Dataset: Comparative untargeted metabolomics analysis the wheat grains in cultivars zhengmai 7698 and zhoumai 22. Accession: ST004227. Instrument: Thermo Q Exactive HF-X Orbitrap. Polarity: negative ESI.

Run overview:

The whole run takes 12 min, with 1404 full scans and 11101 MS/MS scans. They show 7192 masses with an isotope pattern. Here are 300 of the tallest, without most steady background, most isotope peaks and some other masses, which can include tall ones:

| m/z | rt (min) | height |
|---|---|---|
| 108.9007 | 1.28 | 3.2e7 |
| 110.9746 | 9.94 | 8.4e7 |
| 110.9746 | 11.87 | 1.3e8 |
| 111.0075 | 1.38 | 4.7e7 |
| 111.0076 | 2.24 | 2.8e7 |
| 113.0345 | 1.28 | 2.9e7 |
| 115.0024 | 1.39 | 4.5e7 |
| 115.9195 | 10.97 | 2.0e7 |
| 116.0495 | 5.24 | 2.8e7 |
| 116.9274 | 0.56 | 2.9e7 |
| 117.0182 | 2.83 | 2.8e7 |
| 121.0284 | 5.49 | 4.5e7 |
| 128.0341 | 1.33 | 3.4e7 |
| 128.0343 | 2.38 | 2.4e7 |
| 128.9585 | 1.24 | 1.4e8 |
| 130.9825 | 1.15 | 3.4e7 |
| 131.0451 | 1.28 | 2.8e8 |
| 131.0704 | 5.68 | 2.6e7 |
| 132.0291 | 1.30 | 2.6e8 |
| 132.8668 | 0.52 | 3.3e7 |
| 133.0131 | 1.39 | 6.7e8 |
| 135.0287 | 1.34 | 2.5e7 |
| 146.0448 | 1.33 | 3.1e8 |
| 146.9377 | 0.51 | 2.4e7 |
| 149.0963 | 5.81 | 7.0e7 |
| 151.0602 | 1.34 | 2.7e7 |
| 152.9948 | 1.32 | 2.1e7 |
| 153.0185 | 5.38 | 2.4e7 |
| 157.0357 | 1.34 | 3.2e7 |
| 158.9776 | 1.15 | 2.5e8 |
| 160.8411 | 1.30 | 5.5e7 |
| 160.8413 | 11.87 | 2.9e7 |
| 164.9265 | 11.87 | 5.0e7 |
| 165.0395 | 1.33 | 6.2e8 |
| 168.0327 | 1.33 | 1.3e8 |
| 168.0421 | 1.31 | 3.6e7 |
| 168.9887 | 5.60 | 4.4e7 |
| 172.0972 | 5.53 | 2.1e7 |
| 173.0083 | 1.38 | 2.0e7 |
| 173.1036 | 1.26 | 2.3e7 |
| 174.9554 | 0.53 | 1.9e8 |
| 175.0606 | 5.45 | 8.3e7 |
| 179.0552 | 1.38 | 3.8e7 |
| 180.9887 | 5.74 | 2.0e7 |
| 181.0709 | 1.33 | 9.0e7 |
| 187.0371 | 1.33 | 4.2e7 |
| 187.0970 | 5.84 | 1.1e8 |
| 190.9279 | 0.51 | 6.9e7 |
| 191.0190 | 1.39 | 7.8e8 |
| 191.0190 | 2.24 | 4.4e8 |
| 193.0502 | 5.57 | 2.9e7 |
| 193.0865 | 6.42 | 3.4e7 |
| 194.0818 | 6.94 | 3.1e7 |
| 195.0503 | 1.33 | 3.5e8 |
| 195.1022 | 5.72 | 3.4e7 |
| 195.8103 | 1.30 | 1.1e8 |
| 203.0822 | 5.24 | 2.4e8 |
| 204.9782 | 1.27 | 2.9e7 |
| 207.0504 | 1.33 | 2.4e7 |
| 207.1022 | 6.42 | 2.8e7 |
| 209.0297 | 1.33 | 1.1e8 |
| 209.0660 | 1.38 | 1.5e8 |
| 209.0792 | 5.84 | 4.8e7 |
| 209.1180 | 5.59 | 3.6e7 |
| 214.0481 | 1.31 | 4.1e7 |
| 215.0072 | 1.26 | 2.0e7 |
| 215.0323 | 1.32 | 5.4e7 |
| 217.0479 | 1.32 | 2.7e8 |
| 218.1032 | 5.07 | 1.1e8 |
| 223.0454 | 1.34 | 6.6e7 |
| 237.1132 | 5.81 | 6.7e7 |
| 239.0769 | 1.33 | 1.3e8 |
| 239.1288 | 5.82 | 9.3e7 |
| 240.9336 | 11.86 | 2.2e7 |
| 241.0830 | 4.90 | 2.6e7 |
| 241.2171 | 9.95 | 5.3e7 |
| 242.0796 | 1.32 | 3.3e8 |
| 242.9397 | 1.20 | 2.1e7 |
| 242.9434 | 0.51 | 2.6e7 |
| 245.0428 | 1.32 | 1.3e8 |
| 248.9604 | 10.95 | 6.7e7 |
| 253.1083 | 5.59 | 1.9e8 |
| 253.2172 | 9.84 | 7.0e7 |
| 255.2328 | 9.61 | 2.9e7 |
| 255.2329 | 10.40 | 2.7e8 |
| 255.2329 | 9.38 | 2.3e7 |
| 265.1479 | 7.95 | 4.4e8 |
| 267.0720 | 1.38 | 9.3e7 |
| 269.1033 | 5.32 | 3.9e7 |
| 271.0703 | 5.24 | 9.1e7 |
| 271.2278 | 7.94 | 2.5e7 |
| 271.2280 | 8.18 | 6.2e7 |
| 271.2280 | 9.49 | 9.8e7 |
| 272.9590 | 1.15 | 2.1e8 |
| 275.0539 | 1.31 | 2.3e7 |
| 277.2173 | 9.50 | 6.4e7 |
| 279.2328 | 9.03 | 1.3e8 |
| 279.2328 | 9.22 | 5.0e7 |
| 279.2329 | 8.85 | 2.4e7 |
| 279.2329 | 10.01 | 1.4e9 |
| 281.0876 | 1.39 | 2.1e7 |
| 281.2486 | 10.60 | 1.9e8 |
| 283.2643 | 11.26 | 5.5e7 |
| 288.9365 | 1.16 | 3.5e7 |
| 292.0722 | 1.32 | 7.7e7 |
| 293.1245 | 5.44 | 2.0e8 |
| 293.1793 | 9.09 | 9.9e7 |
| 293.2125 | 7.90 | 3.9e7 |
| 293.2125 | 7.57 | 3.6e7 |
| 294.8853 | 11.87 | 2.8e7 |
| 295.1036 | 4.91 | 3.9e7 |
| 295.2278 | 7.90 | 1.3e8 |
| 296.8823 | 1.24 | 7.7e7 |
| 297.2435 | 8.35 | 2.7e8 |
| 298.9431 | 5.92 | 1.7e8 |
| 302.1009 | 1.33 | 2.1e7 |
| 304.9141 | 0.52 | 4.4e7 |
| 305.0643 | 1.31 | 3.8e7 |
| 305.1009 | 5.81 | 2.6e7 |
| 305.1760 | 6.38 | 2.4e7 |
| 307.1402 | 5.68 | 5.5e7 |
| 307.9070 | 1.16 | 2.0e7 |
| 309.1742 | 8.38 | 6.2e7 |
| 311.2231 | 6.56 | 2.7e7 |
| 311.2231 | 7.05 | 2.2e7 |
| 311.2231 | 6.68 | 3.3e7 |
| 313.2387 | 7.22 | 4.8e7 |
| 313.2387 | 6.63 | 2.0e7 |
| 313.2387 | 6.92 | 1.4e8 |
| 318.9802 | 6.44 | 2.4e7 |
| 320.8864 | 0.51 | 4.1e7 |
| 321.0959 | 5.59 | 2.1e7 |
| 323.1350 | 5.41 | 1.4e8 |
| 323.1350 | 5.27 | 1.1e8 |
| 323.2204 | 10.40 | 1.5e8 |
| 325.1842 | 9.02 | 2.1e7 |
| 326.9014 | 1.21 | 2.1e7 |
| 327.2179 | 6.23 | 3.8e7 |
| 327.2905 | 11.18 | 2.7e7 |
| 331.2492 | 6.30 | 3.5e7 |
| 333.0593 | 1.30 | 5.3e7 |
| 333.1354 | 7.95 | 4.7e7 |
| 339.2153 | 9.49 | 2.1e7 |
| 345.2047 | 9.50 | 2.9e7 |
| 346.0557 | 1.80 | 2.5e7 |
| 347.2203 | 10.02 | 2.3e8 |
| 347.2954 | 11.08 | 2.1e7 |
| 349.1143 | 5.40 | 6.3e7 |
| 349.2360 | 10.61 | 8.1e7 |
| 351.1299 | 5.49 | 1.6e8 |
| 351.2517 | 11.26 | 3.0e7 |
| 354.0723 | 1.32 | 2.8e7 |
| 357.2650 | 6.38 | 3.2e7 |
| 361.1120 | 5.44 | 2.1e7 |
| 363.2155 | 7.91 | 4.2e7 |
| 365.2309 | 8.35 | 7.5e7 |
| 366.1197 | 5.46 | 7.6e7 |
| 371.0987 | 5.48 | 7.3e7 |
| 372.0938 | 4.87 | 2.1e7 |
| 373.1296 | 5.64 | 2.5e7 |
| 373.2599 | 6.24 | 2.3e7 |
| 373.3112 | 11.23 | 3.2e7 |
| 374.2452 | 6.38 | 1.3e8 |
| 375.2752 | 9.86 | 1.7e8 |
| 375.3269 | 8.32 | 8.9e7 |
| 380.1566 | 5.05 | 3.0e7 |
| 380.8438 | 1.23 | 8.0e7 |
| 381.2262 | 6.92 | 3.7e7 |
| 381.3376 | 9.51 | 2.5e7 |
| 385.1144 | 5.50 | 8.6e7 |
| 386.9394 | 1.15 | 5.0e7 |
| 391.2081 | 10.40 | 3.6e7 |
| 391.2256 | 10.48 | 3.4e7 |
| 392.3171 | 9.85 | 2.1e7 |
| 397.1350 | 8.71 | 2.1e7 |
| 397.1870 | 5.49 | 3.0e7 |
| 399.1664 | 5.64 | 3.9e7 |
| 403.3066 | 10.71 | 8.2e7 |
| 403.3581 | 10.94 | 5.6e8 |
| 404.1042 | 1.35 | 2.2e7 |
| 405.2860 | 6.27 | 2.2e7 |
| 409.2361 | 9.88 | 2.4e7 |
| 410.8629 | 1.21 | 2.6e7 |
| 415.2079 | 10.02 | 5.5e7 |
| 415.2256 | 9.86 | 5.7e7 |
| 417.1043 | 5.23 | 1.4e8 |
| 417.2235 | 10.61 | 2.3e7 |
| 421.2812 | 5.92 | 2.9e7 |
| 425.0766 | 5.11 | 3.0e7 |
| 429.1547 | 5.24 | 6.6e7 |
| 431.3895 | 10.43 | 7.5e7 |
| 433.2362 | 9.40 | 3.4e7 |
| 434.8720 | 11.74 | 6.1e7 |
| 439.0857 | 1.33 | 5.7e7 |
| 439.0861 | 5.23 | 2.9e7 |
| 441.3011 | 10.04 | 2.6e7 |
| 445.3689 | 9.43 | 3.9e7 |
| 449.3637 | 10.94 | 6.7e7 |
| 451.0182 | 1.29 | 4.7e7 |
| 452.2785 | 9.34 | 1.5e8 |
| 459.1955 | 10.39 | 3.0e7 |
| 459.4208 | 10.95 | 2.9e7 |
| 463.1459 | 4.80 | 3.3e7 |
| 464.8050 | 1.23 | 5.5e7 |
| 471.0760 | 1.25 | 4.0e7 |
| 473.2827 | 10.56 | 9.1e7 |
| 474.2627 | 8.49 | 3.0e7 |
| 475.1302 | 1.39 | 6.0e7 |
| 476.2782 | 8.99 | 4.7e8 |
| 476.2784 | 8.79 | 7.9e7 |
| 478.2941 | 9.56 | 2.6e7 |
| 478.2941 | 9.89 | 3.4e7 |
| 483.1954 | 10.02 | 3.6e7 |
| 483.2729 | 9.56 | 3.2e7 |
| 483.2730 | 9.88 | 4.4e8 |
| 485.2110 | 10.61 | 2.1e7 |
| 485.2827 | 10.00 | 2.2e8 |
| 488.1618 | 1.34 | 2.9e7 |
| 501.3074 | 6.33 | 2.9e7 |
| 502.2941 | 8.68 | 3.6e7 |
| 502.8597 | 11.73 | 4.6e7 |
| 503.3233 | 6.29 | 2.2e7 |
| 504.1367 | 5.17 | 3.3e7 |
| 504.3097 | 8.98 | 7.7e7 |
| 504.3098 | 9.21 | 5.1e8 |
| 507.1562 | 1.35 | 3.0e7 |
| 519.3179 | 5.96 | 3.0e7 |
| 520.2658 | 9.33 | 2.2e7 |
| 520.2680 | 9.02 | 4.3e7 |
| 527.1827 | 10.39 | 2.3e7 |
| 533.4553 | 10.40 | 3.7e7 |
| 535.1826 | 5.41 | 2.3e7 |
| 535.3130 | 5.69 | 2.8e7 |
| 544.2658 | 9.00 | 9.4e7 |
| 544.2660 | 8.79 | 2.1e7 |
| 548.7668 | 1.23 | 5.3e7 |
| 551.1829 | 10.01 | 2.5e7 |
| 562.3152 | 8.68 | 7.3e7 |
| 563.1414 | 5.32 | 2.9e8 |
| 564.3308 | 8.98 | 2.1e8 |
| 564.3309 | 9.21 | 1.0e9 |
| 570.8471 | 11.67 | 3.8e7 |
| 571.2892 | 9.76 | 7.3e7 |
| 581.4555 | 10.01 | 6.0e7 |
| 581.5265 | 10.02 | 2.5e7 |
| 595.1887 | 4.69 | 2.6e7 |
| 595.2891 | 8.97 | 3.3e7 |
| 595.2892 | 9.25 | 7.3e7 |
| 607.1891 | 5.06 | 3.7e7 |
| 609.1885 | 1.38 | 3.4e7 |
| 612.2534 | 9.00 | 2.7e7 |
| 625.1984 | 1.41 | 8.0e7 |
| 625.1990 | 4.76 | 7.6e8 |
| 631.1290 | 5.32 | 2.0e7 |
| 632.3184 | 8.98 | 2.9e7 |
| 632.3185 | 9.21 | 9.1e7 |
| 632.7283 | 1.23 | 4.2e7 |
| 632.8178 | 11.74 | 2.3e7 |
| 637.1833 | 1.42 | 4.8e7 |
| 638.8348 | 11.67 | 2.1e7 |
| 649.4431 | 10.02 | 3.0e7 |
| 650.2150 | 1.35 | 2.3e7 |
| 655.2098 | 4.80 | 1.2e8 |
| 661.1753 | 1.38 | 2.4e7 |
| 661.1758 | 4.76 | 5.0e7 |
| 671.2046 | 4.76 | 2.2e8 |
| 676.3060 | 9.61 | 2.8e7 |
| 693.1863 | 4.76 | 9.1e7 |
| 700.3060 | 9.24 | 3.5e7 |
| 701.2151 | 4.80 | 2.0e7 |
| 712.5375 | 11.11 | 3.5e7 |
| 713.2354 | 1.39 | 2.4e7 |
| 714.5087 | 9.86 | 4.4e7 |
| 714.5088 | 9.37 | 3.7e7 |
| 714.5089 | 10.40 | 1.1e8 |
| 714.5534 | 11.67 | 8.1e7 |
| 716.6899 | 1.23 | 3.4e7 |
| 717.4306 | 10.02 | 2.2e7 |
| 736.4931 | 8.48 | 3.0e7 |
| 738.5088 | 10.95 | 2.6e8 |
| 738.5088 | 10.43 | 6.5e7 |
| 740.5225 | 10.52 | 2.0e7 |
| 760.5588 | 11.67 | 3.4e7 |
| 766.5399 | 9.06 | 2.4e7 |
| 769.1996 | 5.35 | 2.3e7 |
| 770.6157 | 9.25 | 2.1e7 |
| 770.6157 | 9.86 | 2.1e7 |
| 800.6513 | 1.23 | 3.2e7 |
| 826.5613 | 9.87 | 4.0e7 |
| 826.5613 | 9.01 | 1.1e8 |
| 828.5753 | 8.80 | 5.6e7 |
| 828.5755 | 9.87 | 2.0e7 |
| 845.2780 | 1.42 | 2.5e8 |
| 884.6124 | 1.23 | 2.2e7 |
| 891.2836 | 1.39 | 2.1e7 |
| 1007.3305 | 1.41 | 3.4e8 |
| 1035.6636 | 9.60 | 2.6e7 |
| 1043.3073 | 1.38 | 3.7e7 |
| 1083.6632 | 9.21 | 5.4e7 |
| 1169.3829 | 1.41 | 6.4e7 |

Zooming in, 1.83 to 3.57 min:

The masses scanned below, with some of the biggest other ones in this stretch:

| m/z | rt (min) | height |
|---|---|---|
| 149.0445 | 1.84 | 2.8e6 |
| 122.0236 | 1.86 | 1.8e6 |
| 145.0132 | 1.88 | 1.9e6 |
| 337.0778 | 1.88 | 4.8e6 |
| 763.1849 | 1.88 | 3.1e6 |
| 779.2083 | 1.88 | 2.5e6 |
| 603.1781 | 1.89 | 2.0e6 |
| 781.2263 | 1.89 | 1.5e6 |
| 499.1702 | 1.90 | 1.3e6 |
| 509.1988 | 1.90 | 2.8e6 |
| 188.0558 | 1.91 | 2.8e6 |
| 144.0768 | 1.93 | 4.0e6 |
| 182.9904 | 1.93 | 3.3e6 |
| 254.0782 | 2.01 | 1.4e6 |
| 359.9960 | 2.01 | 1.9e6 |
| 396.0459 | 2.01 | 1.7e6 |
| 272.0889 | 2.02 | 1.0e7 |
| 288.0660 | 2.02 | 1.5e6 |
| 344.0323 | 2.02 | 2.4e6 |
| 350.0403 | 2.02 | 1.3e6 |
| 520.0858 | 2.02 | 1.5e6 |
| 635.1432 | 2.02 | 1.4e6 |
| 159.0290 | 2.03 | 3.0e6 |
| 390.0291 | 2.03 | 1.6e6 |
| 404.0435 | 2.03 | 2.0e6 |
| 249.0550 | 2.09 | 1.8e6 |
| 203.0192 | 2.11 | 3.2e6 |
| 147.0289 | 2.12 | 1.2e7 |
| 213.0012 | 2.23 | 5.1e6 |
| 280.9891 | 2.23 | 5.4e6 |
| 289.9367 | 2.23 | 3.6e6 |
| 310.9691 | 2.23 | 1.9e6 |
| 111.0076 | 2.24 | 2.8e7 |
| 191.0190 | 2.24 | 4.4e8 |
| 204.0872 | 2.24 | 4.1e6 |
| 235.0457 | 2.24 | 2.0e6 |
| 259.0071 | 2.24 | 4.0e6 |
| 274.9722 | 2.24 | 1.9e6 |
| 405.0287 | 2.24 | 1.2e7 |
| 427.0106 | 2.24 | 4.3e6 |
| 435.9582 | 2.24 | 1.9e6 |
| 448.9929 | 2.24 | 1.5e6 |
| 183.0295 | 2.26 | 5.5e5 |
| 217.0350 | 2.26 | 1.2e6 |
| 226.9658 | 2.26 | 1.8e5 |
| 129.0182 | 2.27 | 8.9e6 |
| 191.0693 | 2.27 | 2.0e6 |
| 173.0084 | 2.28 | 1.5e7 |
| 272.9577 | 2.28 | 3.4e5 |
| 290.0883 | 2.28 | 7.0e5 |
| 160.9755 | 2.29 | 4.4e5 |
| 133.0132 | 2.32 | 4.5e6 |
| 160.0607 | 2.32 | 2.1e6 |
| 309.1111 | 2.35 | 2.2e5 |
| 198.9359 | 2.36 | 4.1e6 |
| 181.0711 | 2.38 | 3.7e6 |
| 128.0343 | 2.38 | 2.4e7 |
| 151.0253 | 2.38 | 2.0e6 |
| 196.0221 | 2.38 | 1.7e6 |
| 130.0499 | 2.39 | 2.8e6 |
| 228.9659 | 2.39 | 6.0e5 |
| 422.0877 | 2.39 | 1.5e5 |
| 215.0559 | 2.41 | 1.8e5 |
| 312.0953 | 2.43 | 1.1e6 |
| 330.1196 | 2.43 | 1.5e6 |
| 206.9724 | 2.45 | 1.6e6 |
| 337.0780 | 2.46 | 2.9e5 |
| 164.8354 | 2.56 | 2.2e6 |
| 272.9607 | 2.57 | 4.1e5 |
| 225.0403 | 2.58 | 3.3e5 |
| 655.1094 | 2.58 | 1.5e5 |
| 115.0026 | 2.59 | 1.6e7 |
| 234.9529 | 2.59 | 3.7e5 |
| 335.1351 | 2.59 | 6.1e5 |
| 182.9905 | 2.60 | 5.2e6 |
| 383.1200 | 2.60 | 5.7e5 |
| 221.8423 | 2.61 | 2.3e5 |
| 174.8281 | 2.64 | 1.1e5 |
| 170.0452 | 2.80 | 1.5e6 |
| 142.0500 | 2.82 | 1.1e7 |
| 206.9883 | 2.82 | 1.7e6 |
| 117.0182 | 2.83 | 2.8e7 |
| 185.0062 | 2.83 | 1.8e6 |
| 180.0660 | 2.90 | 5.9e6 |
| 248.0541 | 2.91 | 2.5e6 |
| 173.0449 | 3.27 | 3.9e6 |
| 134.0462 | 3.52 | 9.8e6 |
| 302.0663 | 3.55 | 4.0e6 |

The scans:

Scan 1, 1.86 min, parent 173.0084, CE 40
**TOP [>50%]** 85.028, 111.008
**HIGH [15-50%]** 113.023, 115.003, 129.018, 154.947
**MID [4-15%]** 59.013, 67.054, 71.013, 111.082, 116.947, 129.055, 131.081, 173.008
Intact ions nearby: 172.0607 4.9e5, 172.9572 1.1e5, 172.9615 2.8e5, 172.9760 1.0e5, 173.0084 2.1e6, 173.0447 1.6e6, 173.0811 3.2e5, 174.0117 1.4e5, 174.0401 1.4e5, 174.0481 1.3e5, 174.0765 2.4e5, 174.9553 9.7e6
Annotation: Tentative composition C6H5O6-. Another ion of the same compound would help confirm this. Confidence 0.80. The spectrum may be mixed.
Peak assignments: 173.008: precursor | 129.018: C5H5O4- (loss of CO2) | 115.003: C4H3O4- (loss of C2H2O2) | 111.008: C5H3O3- (loss of CH2O3) | 85.028: C4H5O2- (loss of C2O4) | 71.013: C3H3O2- | 59.013: C2H3O2-

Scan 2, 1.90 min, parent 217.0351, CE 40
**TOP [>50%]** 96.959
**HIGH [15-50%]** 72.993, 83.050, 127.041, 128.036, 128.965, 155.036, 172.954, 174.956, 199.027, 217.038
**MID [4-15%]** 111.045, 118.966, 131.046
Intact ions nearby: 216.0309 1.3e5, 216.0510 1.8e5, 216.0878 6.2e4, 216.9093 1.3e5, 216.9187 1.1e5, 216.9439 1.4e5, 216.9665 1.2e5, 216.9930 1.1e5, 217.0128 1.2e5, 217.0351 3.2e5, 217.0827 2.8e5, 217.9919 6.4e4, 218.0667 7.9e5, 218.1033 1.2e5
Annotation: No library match. No confident formula. The spectrum may be mixed.

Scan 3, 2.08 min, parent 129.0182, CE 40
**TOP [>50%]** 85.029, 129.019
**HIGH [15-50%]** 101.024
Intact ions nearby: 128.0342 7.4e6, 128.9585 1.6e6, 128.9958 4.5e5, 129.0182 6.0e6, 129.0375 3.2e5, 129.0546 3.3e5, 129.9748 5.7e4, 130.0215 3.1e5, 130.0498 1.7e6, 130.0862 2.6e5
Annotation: Likely formula C5H6O4 ([M-H]-, ion C5H5O4-). Confidence 0.80.
Peak assignments: 129.019: precursor | 101.024: C4H5O3- (loss of CO) | 85.029: C4H5O2- (loss of CO2)

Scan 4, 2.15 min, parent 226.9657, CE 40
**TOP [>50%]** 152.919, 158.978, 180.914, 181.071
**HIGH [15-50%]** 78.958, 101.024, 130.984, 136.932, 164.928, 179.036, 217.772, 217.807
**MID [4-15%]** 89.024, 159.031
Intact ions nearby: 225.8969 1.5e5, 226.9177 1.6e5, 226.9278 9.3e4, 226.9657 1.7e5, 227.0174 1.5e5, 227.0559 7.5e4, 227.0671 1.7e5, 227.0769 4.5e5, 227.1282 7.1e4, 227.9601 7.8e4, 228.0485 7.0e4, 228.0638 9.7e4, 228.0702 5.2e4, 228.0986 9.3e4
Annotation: Reads as inorganic or metal-containing ion. Confidence 0.80. The spectrum may be mixed.

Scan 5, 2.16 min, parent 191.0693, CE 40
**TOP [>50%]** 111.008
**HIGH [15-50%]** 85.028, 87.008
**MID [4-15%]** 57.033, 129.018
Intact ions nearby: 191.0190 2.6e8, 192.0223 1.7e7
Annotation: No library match. No confident formula. The spectrum may be mixed.

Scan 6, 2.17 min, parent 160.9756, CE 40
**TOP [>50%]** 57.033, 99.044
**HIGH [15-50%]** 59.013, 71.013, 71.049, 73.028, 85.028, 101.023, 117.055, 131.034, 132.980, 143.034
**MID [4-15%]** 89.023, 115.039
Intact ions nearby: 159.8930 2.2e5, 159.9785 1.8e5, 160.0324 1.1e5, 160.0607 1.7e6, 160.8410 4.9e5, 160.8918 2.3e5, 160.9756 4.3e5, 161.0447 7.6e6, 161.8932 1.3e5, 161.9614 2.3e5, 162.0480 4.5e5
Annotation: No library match. No confident formula. The spectrum may be mixed.

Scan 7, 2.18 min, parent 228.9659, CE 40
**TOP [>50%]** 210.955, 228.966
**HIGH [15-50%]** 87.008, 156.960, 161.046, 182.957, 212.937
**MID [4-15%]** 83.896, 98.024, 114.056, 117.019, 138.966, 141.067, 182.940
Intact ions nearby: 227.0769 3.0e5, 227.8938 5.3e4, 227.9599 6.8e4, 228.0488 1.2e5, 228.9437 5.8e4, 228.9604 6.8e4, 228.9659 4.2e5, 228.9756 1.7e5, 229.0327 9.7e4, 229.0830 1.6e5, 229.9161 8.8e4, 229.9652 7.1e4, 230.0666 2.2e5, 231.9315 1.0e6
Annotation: Reads as inorganic or metal-containing ion. Confidence 0.80. The spectrum may be mixed.

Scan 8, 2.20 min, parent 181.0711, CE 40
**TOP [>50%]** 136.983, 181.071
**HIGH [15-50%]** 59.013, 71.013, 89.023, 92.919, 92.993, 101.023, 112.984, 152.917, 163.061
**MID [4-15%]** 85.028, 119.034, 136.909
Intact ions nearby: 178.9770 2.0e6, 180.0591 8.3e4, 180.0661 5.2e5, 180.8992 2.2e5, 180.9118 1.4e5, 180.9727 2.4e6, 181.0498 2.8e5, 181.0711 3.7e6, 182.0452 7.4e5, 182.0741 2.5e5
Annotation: Ion formula C6H13O6-; adduct and structure open.

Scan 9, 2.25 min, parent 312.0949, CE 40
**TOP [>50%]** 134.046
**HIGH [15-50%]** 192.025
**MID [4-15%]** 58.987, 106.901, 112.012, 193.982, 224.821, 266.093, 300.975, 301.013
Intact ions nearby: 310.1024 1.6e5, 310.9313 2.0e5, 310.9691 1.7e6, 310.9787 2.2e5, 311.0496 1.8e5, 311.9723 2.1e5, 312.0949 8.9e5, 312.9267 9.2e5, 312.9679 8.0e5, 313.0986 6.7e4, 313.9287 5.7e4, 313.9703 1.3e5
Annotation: Ion formula C11H14N5O6-; adduct and structure open. Confidence 1.00.
Peak assignments: 192.025: C4H6N3O6- | 134.046: C5H4N5-

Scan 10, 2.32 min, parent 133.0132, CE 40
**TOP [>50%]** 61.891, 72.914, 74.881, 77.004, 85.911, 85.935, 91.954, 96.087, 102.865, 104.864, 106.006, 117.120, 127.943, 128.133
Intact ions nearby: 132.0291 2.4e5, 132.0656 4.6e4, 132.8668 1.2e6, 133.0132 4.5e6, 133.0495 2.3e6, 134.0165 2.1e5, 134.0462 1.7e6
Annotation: Reads as inorganic or metal-containing ion. Confidence 0.65.

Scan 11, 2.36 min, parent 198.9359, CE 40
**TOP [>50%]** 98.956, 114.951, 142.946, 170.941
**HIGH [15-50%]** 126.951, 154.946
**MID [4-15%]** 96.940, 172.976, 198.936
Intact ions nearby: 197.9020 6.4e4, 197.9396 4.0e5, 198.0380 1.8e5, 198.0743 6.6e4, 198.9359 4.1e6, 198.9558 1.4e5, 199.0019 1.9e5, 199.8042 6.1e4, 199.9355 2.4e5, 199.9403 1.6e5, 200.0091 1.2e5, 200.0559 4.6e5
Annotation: Reads as inorganic or metal-containing ion. Confidence 0.80.

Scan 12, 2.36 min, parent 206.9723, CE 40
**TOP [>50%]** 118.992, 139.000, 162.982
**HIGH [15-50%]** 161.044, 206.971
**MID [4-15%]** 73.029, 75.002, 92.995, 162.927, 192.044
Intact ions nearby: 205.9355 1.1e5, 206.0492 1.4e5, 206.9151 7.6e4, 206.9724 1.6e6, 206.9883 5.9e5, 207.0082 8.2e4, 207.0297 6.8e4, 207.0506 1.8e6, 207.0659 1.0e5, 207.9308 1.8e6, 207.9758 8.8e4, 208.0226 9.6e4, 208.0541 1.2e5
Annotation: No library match. No confident formula. Precursor loses CO2 to 162.982. The spectrum may be mixed.

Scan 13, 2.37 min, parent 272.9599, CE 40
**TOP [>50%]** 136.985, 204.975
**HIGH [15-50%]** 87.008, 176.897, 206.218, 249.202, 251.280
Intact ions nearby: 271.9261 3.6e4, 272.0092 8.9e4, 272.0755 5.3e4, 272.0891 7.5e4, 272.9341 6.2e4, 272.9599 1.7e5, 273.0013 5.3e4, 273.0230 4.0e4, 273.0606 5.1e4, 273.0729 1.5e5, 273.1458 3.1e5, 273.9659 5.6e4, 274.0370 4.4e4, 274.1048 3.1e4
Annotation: Reads as inorganic or metal-containing ion. Confidence 0.80. The spectrum may be mixed.

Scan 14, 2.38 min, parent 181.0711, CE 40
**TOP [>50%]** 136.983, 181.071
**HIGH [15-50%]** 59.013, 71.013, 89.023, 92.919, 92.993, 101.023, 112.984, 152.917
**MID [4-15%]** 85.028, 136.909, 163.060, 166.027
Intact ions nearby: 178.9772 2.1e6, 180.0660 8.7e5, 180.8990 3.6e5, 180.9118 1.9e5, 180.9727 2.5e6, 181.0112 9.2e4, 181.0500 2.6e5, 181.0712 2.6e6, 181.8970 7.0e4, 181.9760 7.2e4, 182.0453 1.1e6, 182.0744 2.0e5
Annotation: Ion formula C6H13O6-; adduct and structure open. The spectrum may be mixed.

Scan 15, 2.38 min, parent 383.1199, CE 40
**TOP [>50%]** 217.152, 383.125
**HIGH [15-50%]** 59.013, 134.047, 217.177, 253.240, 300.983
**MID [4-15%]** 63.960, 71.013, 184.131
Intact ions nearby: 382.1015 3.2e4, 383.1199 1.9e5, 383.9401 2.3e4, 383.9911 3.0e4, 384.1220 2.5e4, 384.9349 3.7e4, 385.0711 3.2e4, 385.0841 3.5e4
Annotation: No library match. No confident formula. Precursor loses C12H20O10 to 59.013.

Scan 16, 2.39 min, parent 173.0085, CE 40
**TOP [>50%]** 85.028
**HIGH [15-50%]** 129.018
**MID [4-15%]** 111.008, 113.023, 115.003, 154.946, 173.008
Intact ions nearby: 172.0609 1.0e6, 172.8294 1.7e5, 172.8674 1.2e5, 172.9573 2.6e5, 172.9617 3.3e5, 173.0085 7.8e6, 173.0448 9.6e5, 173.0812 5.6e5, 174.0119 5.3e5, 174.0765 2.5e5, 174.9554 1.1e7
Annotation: C6H6O6, seen as [M-H]-. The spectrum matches Aconitic acid, O=C(O)C=C(CC(=O)O)C(=O)O (MSI level 2). Regioisomers cannot be ruled out by MS2. Class: Organic acids and derivatives / Carboxylic acids and derivatives.
Peak assignments: 173.008: precursor | 129.018: C5H5O4- (loss of CO2) | 111.008: C5H3O3- (loss of CH2O3) | 85.028: C4H5O2- (loss of C2O4)

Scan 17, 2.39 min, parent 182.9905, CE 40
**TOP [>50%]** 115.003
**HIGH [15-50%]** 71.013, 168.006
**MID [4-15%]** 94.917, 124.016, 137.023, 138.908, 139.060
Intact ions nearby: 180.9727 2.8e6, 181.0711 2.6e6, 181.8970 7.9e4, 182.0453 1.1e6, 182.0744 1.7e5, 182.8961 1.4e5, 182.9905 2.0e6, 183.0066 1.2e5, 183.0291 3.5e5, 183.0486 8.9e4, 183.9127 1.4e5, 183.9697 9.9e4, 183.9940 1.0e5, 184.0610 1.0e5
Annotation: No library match. No confident formula.

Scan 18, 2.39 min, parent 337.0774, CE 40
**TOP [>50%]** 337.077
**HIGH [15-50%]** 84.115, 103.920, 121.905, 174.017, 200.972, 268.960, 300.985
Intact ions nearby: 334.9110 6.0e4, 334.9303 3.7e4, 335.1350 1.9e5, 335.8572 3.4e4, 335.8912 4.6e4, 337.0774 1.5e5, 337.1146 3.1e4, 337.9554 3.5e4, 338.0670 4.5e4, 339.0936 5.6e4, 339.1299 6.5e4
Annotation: Tentative composition C12H17O11-. This scan alone may not settle the call. Some main peaks are unassigned, so the spectrum may be mixed.

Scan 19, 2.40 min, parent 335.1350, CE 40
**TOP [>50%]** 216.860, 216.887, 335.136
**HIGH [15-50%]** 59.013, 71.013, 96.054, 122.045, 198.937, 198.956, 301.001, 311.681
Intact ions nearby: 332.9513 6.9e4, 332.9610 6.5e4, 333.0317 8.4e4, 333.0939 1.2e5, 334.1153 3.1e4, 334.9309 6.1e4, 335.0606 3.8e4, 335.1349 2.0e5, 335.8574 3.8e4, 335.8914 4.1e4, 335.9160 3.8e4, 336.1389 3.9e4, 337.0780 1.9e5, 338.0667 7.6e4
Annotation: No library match. No confident formula.

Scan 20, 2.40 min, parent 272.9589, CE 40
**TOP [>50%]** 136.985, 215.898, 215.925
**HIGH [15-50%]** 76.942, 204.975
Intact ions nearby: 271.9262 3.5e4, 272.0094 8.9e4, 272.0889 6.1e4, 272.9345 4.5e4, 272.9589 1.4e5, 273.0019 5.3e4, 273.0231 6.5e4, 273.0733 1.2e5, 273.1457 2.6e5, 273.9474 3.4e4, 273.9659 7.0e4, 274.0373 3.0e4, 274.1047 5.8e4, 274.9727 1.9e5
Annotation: Reads as inorganic or metal-containing ion. Confidence 0.65. The spectrum may be mixed.

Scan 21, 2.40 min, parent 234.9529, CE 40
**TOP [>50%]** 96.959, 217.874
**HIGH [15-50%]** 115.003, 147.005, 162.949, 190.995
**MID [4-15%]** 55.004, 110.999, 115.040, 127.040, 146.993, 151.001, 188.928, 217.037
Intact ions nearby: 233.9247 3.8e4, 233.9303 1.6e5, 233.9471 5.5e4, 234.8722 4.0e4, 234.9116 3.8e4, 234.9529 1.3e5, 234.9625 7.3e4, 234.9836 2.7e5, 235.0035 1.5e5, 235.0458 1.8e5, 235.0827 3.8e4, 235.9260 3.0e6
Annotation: Reads as inorganic or metal-containing ion. This scan alone may not settle the call. Confidence 0.78. The spectrum may be mixed.

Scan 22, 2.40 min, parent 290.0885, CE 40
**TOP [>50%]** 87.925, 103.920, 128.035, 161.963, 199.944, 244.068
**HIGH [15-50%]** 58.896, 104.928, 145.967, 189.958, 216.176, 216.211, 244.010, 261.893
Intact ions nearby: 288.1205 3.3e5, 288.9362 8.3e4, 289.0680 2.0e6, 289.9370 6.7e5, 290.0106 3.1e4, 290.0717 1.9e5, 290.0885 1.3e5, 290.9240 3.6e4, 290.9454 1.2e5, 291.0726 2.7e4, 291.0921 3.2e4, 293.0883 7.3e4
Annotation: Tentative composition C11H16NO8-. Some main peaks are unassigned, so the spectrum may be mixed. The spectrum may be mixed.

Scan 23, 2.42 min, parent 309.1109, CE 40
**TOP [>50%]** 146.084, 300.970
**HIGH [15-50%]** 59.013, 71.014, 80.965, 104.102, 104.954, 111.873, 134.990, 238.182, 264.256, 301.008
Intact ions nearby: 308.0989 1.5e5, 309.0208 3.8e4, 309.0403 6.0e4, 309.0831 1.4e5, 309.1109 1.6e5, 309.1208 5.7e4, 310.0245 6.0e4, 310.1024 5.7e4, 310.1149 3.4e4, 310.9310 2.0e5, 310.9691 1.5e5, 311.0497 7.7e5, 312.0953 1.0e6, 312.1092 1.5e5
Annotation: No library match. No confident formula. The spectrum may be mixed.

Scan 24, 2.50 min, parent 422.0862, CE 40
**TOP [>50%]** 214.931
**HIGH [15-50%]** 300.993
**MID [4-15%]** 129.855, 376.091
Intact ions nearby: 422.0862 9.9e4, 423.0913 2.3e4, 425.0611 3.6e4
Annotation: Reads as inorganic or metal-containing ion. Confidence 0.65.

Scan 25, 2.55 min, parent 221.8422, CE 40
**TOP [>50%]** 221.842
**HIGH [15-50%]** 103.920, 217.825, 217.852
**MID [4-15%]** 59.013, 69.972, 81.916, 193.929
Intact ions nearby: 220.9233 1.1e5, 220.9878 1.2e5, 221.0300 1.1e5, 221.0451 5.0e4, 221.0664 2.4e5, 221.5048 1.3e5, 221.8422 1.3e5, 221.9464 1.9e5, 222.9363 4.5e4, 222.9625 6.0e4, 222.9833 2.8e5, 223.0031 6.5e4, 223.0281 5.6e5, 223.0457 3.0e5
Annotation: Reads as inorganic or metal-containing ion. Confidence 0.65. The spectrum may be mixed.

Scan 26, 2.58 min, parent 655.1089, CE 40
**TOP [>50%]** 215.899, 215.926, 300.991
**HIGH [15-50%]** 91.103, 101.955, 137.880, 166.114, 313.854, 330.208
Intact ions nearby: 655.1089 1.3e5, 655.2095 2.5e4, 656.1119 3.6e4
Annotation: Reads as inorganic or metal-containing ion. Confidence 0.65.

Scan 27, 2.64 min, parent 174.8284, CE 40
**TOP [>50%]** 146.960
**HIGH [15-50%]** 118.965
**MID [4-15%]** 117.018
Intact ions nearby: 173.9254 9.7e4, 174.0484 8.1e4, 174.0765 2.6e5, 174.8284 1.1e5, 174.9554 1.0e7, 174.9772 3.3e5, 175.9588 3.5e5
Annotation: Reads as inorganic or metal-containing ion. Confidence 0.80. The spectrum may be mixed.

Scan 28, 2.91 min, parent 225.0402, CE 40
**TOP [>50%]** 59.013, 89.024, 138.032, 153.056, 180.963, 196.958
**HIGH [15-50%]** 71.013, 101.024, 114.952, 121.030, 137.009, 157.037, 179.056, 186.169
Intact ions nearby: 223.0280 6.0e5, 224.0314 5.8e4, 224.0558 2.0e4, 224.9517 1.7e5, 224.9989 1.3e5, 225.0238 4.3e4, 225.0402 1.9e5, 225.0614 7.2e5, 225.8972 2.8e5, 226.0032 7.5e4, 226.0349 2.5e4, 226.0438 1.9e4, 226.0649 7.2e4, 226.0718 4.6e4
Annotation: Tentative composition C10H9O6-. This spectrum alone may not be enough to confirm it. The spectrum may be mixed.

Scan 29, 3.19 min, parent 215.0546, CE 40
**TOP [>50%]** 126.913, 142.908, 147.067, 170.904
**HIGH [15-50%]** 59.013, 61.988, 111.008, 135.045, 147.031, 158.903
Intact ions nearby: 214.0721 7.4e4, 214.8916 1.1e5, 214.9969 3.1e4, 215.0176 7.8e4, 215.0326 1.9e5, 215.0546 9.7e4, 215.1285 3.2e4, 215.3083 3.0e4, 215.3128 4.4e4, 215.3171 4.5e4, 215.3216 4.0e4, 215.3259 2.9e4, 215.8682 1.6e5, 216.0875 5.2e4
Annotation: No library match. No confident formula. The spectrum may be mixed.

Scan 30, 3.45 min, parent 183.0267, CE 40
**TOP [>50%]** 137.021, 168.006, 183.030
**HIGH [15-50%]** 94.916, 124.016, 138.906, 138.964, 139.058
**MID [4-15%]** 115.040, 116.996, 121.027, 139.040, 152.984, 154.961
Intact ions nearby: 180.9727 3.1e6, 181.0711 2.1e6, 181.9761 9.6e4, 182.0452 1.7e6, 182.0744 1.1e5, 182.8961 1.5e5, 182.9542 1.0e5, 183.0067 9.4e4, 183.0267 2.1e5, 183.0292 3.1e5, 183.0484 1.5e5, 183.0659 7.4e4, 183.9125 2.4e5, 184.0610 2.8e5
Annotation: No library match. No confident formula. Precursor loses CH2O2 to 137.021. The spectrum may be mixed.

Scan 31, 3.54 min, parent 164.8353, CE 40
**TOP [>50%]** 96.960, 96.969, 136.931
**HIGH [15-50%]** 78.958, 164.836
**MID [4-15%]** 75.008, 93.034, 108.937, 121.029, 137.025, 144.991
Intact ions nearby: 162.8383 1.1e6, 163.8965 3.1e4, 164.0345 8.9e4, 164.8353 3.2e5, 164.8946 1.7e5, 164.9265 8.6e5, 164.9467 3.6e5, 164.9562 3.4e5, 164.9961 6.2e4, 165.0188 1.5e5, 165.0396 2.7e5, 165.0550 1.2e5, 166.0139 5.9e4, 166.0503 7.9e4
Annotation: Reads as inorganic or metal-containing ion. Confidence 0.80. The spectrum may be mixed.

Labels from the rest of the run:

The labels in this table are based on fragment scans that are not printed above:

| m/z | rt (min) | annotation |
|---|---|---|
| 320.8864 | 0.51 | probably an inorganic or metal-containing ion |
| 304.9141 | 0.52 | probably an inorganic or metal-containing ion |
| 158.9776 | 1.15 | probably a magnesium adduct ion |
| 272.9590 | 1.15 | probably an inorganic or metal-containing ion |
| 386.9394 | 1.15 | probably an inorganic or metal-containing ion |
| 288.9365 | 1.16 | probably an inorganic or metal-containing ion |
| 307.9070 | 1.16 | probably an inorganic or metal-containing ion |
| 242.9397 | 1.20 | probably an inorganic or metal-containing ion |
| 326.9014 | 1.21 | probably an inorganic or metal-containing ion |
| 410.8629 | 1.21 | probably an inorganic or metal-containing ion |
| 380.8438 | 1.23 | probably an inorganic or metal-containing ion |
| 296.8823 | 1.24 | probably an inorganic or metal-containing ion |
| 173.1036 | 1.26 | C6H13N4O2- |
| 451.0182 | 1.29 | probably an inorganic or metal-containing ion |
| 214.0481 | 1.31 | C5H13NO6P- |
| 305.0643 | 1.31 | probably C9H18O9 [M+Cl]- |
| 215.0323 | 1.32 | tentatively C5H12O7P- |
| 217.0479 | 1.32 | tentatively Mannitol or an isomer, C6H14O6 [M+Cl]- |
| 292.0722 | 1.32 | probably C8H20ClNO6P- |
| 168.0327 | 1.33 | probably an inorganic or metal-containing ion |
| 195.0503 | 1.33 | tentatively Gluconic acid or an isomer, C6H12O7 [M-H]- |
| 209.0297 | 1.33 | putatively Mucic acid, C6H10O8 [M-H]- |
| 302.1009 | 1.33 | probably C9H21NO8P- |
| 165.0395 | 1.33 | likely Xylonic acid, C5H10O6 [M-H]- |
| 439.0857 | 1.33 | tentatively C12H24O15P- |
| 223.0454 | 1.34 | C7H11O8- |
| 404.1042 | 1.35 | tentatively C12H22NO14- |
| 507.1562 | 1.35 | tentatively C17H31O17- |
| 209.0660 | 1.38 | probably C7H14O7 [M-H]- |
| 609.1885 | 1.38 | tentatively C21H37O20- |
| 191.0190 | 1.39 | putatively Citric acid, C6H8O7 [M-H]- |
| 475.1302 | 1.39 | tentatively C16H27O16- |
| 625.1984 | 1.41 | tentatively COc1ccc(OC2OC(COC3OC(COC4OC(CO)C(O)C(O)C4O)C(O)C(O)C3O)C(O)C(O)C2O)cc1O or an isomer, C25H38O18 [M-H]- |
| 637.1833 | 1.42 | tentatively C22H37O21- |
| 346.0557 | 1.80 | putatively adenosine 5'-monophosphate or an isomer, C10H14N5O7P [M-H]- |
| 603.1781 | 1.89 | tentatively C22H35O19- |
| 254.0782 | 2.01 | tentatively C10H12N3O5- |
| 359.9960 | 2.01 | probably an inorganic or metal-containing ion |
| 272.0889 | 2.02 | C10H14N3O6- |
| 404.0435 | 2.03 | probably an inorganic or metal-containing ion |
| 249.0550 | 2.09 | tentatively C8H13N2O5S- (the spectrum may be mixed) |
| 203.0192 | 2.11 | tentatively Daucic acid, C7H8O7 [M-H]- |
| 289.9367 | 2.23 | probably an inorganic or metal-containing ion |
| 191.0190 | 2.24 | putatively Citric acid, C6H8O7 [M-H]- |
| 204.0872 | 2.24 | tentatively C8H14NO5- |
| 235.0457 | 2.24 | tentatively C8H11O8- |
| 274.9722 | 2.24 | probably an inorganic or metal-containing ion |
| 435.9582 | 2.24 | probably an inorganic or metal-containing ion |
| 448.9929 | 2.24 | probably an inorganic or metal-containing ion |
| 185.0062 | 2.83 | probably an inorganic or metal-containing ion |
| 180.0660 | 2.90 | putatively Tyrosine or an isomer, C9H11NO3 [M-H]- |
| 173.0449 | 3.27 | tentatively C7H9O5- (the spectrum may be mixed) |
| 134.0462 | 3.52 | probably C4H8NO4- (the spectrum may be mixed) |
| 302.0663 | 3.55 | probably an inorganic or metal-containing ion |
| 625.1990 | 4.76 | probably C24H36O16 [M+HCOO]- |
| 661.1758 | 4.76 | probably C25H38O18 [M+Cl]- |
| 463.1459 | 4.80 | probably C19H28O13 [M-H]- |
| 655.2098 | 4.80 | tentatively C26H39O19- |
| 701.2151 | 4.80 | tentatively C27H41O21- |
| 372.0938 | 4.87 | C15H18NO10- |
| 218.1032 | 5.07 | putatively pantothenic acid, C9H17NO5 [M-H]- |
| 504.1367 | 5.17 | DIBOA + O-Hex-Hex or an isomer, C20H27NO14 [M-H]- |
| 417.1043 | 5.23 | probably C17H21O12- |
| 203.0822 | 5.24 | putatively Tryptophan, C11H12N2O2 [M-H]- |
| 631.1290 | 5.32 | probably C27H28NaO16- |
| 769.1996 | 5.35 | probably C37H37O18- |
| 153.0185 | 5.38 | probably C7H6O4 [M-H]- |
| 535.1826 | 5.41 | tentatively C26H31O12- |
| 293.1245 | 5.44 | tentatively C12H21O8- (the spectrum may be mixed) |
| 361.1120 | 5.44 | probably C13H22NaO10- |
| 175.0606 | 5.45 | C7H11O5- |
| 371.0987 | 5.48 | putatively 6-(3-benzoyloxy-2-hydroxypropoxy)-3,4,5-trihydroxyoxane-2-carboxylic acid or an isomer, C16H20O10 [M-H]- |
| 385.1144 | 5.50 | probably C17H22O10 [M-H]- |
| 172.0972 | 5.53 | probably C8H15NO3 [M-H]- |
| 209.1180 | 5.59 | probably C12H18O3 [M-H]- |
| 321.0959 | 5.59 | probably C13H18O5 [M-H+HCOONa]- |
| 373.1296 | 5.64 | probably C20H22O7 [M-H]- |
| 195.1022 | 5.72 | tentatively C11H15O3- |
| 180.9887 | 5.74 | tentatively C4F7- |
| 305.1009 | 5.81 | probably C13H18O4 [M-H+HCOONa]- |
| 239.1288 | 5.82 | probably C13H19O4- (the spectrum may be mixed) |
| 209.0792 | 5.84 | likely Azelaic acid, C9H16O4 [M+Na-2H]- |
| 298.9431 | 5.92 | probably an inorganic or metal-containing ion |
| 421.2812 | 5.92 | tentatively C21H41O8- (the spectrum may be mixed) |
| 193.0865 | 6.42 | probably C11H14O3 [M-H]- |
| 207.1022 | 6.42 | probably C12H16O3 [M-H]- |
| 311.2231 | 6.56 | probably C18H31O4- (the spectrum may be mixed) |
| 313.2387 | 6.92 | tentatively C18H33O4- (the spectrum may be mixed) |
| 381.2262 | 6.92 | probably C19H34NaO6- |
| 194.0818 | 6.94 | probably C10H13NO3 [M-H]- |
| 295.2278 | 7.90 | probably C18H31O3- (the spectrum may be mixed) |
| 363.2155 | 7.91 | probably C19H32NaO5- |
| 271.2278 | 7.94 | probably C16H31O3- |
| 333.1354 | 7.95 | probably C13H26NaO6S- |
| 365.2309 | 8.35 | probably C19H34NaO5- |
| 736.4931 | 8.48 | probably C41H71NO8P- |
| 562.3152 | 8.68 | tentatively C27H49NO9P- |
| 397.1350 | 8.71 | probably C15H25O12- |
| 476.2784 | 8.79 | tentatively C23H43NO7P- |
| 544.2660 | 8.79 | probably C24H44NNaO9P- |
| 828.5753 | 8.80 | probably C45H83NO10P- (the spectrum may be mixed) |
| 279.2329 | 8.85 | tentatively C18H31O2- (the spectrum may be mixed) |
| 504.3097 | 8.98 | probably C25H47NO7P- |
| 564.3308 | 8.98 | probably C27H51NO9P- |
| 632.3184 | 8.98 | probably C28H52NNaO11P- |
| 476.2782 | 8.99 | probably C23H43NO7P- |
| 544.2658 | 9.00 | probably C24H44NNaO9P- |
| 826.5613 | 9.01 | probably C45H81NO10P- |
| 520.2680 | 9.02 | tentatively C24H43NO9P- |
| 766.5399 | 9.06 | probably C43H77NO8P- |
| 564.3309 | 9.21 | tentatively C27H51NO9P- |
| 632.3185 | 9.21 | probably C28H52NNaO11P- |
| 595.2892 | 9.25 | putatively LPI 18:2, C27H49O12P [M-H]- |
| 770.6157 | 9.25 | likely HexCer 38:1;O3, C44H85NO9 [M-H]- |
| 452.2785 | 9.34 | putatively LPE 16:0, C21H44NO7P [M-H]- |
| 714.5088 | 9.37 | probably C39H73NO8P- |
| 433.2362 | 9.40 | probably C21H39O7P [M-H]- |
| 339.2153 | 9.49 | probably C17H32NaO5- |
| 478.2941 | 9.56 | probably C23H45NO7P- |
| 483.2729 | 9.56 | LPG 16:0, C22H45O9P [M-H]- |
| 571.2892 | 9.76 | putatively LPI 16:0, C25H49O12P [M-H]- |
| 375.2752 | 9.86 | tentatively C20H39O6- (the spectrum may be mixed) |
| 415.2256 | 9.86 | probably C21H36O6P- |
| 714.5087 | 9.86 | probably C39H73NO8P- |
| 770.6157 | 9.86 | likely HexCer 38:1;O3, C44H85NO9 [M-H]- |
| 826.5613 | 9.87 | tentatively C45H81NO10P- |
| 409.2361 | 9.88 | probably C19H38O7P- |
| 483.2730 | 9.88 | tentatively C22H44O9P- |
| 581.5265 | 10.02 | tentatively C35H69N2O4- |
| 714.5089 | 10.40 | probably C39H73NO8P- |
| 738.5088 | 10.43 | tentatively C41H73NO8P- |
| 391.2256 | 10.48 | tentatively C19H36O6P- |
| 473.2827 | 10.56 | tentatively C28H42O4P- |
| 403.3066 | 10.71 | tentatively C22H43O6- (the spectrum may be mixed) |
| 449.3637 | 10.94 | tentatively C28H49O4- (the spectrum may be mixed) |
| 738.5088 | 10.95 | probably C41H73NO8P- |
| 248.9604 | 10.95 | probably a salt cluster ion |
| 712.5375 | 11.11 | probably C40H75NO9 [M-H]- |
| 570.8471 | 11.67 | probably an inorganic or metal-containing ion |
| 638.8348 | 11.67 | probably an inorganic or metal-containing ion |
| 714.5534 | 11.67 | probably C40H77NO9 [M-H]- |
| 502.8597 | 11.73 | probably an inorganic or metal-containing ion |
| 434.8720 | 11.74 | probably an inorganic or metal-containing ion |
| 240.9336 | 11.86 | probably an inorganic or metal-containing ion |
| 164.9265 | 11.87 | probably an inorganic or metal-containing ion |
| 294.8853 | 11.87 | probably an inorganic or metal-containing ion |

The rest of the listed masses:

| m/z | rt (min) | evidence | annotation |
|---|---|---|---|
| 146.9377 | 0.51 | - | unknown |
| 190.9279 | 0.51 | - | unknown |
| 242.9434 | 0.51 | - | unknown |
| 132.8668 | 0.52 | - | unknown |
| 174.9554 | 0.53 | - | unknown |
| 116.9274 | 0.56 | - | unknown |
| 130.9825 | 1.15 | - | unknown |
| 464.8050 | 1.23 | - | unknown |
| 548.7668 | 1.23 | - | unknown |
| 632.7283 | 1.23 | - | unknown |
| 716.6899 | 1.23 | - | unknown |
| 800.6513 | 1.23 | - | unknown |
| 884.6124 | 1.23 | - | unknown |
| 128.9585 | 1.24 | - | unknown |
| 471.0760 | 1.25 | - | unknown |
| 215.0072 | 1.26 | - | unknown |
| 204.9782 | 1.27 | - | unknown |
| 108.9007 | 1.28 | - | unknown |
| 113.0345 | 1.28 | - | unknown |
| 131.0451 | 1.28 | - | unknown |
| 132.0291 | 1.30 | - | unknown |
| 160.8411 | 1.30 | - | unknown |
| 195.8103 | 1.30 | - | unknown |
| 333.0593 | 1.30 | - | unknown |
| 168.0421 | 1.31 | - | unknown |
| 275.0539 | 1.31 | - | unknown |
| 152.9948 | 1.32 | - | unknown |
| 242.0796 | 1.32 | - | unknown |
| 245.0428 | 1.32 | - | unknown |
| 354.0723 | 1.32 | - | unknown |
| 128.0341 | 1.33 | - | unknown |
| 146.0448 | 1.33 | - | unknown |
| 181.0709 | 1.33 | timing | probably [M-H]- of the molecule that gives 217.0479 (tentatively Mannitol or an isomer) |
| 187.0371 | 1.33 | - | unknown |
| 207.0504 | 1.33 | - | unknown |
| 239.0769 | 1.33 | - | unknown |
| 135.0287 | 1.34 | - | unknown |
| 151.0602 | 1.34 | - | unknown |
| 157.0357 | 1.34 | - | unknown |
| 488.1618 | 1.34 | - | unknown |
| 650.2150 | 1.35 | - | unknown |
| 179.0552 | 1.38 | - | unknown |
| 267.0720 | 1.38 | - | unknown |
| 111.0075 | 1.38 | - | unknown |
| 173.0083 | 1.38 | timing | probably [M-H-H2O]- of the molecule that gives 191.0190 (putatively Citric acid) |
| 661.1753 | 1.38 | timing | probably [M+Cl]- of the molecule that gives 625.1984 (C25H38O18) |
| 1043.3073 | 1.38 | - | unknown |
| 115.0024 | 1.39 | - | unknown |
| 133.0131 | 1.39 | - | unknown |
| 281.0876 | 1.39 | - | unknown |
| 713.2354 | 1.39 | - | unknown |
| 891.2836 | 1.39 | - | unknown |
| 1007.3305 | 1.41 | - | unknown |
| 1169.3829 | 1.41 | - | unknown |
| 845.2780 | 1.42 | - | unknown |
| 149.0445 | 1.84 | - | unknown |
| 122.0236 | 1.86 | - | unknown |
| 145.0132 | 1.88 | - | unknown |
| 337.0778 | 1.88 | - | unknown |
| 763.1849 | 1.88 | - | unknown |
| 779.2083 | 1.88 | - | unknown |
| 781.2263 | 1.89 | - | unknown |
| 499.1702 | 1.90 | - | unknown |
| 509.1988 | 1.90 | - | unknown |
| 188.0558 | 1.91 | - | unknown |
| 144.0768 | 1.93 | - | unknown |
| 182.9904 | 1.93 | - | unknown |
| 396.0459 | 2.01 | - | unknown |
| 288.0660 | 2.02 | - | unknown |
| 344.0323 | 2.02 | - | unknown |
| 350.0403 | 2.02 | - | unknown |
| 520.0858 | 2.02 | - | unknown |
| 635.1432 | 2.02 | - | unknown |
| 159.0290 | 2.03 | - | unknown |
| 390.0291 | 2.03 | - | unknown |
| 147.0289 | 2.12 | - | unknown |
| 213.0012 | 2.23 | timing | probably [M+Na-2H]- of the molecule that gives 191.0190 (putatively Citric acid) |
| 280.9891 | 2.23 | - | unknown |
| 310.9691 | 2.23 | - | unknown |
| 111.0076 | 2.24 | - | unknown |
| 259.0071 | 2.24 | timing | probably [M-H+HCOONa]- of the molecule that gives 191.0190 (putatively Citric acid) |
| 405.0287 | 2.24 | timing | probably [2M+Na-2H]- of the molecule that gives 191.0190 (putatively Citric acid) |
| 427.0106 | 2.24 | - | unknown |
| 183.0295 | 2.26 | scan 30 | unknown |
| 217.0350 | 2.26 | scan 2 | unknown |
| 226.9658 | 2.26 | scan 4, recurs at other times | probably an inorganic or metal-containing ion (perhaps background, or a peak's tail) |
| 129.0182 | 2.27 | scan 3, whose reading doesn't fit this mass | unknown |
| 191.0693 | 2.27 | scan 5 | unknown |
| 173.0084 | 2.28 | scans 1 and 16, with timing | putatively Aconitic acid, C6H6O6 [M-H]-, though it may just be [M-H-H2O]- of the molecule that gives 191.0190 (putatively Citric acid) |
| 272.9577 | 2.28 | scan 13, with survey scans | probably an isotope peak of 270.9604 |
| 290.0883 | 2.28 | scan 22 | tentatively C11H16NO8- (the spectrum may be mixed) |
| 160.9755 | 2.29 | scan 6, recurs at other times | unknown (perhaps background, or a peak's tail) |
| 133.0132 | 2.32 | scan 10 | probably an inorganic or metal-containing ion |
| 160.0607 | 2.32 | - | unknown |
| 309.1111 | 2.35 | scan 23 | unknown |
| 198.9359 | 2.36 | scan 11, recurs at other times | probably an inorganic or metal-containing ion (perhaps background, or a peak's tail) |
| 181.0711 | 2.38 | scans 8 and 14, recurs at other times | probably C6H13O6- (perhaps background, or a peak's tail) |
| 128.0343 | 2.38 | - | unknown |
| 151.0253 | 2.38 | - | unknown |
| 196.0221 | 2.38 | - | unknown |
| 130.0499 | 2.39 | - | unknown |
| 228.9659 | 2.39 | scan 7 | probably an inorganic or metal-containing ion |
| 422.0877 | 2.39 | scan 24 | probably an inorganic or metal-containing ion |
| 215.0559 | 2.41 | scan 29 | unknown |
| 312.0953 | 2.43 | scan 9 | C11H14N5O6- |
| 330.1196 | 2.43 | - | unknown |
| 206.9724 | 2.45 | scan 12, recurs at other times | unknown (perhaps background, or a peak's tail) |
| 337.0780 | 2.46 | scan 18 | tentatively C12H17O11- (the spectrum may be mixed) |
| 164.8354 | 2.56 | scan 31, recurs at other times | probably an inorganic or metal-containing ion (perhaps background, or a peak's tail) |
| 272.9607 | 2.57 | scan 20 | probably an inorganic or metal-containing ion |
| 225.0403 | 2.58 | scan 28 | tentatively C10H9O6- (the spectrum may be mixed) |
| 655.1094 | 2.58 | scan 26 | probably an inorganic or metal-containing ion |
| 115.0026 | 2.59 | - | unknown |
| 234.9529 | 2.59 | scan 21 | probably an inorganic or metal-containing ion |
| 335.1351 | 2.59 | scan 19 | unknown |
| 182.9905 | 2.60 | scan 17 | unknown |
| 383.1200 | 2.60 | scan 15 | unknown |
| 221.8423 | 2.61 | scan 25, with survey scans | probably an isotope peak of 219.8451 |
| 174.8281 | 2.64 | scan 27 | probably an inorganic or metal-containing ion |
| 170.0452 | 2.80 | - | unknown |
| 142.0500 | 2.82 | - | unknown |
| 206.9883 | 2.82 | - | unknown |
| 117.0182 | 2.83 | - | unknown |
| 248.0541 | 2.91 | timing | probably [M-H+HCOONa]- of the molecule that gives 180.0660 (putatively Tyrosine or an isomer) |
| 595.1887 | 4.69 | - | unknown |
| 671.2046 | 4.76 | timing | probably [M+HCOO]- of the molecule that gives 661.1758 (C25H38O18) |
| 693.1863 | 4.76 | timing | probably [M+HCOO+HCOONa]- of the molecule that gives 625.1990 (C24H36O16) |
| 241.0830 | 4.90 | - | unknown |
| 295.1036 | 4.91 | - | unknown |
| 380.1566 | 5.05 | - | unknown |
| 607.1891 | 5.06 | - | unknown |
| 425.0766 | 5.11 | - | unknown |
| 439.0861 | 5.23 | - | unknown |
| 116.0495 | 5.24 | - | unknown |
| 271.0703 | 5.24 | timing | probably [M-H+HCOONa]- of the molecule that gives 203.0822 (putatively Tryptophan) |
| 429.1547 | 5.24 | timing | probably [2M+Na-2H]- of the molecule that gives 203.0822 (putatively Tryptophan) |
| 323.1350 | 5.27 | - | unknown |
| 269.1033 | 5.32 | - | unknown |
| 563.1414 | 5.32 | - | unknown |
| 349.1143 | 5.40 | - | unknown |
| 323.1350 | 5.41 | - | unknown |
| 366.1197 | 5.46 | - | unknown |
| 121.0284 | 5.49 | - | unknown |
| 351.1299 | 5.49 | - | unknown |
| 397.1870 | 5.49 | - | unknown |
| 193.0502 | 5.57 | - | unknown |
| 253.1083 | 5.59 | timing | probably [M-H]- of the molecule that gives 321.0959 (C13H18O5) |
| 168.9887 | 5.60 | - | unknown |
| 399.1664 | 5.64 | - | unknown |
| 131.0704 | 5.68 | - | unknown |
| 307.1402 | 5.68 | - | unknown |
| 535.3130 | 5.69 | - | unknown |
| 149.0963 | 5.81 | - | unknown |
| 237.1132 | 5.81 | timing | probably [M-H]- of the molecule that gives 305.1009 (C13H18O4) |
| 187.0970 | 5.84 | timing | probably [M-H]- of the molecule that gives 209.0792 (likely Azelaic acid) |
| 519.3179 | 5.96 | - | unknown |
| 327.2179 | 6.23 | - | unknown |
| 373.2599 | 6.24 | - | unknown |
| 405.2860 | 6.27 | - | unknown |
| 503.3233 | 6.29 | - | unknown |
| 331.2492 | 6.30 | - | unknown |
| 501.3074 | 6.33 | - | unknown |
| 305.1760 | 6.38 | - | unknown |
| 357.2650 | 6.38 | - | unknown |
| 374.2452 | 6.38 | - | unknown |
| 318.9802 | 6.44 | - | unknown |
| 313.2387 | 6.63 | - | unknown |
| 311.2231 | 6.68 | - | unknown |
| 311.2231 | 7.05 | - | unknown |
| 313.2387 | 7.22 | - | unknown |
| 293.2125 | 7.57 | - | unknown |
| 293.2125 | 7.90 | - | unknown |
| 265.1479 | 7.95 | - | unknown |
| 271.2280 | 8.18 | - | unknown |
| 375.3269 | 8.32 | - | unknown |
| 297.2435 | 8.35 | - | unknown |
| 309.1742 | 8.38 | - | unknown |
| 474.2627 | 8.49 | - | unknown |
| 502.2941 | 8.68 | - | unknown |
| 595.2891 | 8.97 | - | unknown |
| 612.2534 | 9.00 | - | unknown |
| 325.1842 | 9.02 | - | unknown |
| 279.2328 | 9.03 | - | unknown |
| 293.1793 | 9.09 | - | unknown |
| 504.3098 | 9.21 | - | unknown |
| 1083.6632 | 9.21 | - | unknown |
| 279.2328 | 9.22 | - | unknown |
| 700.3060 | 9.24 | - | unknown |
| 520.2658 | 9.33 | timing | probably [M-H+HCOONa]- of the molecule that gives 452.2785 (putatively LPE 16:0) |
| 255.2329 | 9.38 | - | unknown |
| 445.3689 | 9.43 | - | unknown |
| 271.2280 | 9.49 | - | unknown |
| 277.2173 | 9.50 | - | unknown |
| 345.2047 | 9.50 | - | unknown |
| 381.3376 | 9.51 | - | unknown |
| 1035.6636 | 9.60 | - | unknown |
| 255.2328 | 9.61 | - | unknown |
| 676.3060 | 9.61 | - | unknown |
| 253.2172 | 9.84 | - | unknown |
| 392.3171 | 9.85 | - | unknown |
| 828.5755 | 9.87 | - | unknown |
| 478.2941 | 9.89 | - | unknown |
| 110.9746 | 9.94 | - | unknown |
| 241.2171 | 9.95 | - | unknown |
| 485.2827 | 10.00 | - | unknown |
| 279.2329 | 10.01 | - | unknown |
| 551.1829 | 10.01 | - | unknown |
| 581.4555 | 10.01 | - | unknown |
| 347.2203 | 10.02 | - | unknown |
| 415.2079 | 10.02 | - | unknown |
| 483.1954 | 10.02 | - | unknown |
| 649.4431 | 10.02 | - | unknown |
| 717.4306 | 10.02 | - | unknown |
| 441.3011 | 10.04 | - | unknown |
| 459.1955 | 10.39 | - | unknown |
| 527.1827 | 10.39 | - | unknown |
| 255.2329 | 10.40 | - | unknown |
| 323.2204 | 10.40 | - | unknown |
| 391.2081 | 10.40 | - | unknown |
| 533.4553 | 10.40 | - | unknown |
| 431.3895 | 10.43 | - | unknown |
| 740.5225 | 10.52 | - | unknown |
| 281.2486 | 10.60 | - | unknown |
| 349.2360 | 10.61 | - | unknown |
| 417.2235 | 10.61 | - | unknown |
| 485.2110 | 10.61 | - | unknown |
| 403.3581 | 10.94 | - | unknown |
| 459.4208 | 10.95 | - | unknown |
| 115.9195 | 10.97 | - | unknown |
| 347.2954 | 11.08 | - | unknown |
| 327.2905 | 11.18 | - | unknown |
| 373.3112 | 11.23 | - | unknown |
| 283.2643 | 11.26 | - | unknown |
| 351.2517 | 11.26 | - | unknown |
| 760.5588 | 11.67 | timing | probably [M+HCOO]- of the molecule that gives 714.5534 (C40H77NO9) |
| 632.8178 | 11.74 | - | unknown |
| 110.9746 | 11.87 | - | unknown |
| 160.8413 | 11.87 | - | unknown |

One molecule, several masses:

- At 1.32 min, 2 masses probably come from one molecule, tentatively Mannitol or an isomer (C6H14O6): 217.0479 [M+Cl]- and 181.0709 [M-H]-.
- At 1.39 min, 2 masses probably come from one molecule, putatively Citric acid (C6H8O7): 191.0190 [M-H]- and 173.0083 [M-H-H2O]-.
- At 1.41 min, 2 masses probably come from one molecule, tentatively COc1ccc(OC2OC(COC3OC(COC4OC(CO)C(O)C(O)C4O)C(O)C(O)C3O)C(O)C(O)C2O)cc1O or an isomer (C25H38O18): 625.1984 [M-H]- and 661.1753 [M+Cl]-.
- At 2.24 min, 4 masses probably come from one molecule, putatively Citric acid (C6H8O7): 191.0190 [M-H]-, 213.0012 [M+Na-2H]-, 259.0071 [M-H+HCOONa]- and 405.0287 [2M+Na-2H]-.
- At 2.90 min, 2 masses probably come from one molecule, putatively Tyrosine or an isomer (C9H11NO3): 180.0660 [M-H]- and 248.0541 [M-H+HCOONa]-.
- At 4.76 min, 2 masses probably come from one molecule, C24H36O16: 625.1990 [M+HCOO]- and 693.1863 [M+HCOO+HCOONa]-.
- At 4.76 min, 2 masses probably come from one molecule, C25H38O18: 661.1758 [M+Cl]- and 671.2046 [M+HCOO]-.
- At 5.24 min, 3 masses probably come from one molecule, putatively Tryptophan (C11H12N2O2): 203.0822 [M-H]-, 271.0703 [M-H+HCOONa]- and 429.1547 [2M+Na-2H]-.
- At 5.59 min, 2 masses probably come from one molecule, C13H18O5: 321.0959 [M-H+HCOONa]- and 253.1083 [M-H]-.
- At 5.81 min, 2 masses probably come from one molecule, C13H18O4: 305.1009 [M-H+HCOONa]- and 237.1132 [M-H]-.
- At 5.84 min, 2 masses probably come from one molecule, likely Azelaic acid (C9H16O4): 209.0792 [M+Na-2H]- and 187.0970 [M-H]-.
- At 9.34 min, 2 masses probably come from one molecule, putatively LPE 16:0 (C21H44NO7P): 452.2785 [M-H]- and 520.2658 [M-H+HCOONa]-.
- At 11.67 min, 2 masses probably come from one molecule, C40H77NO9: 714.5534 [M-H]- and 760.5588 [M+HCOO]-.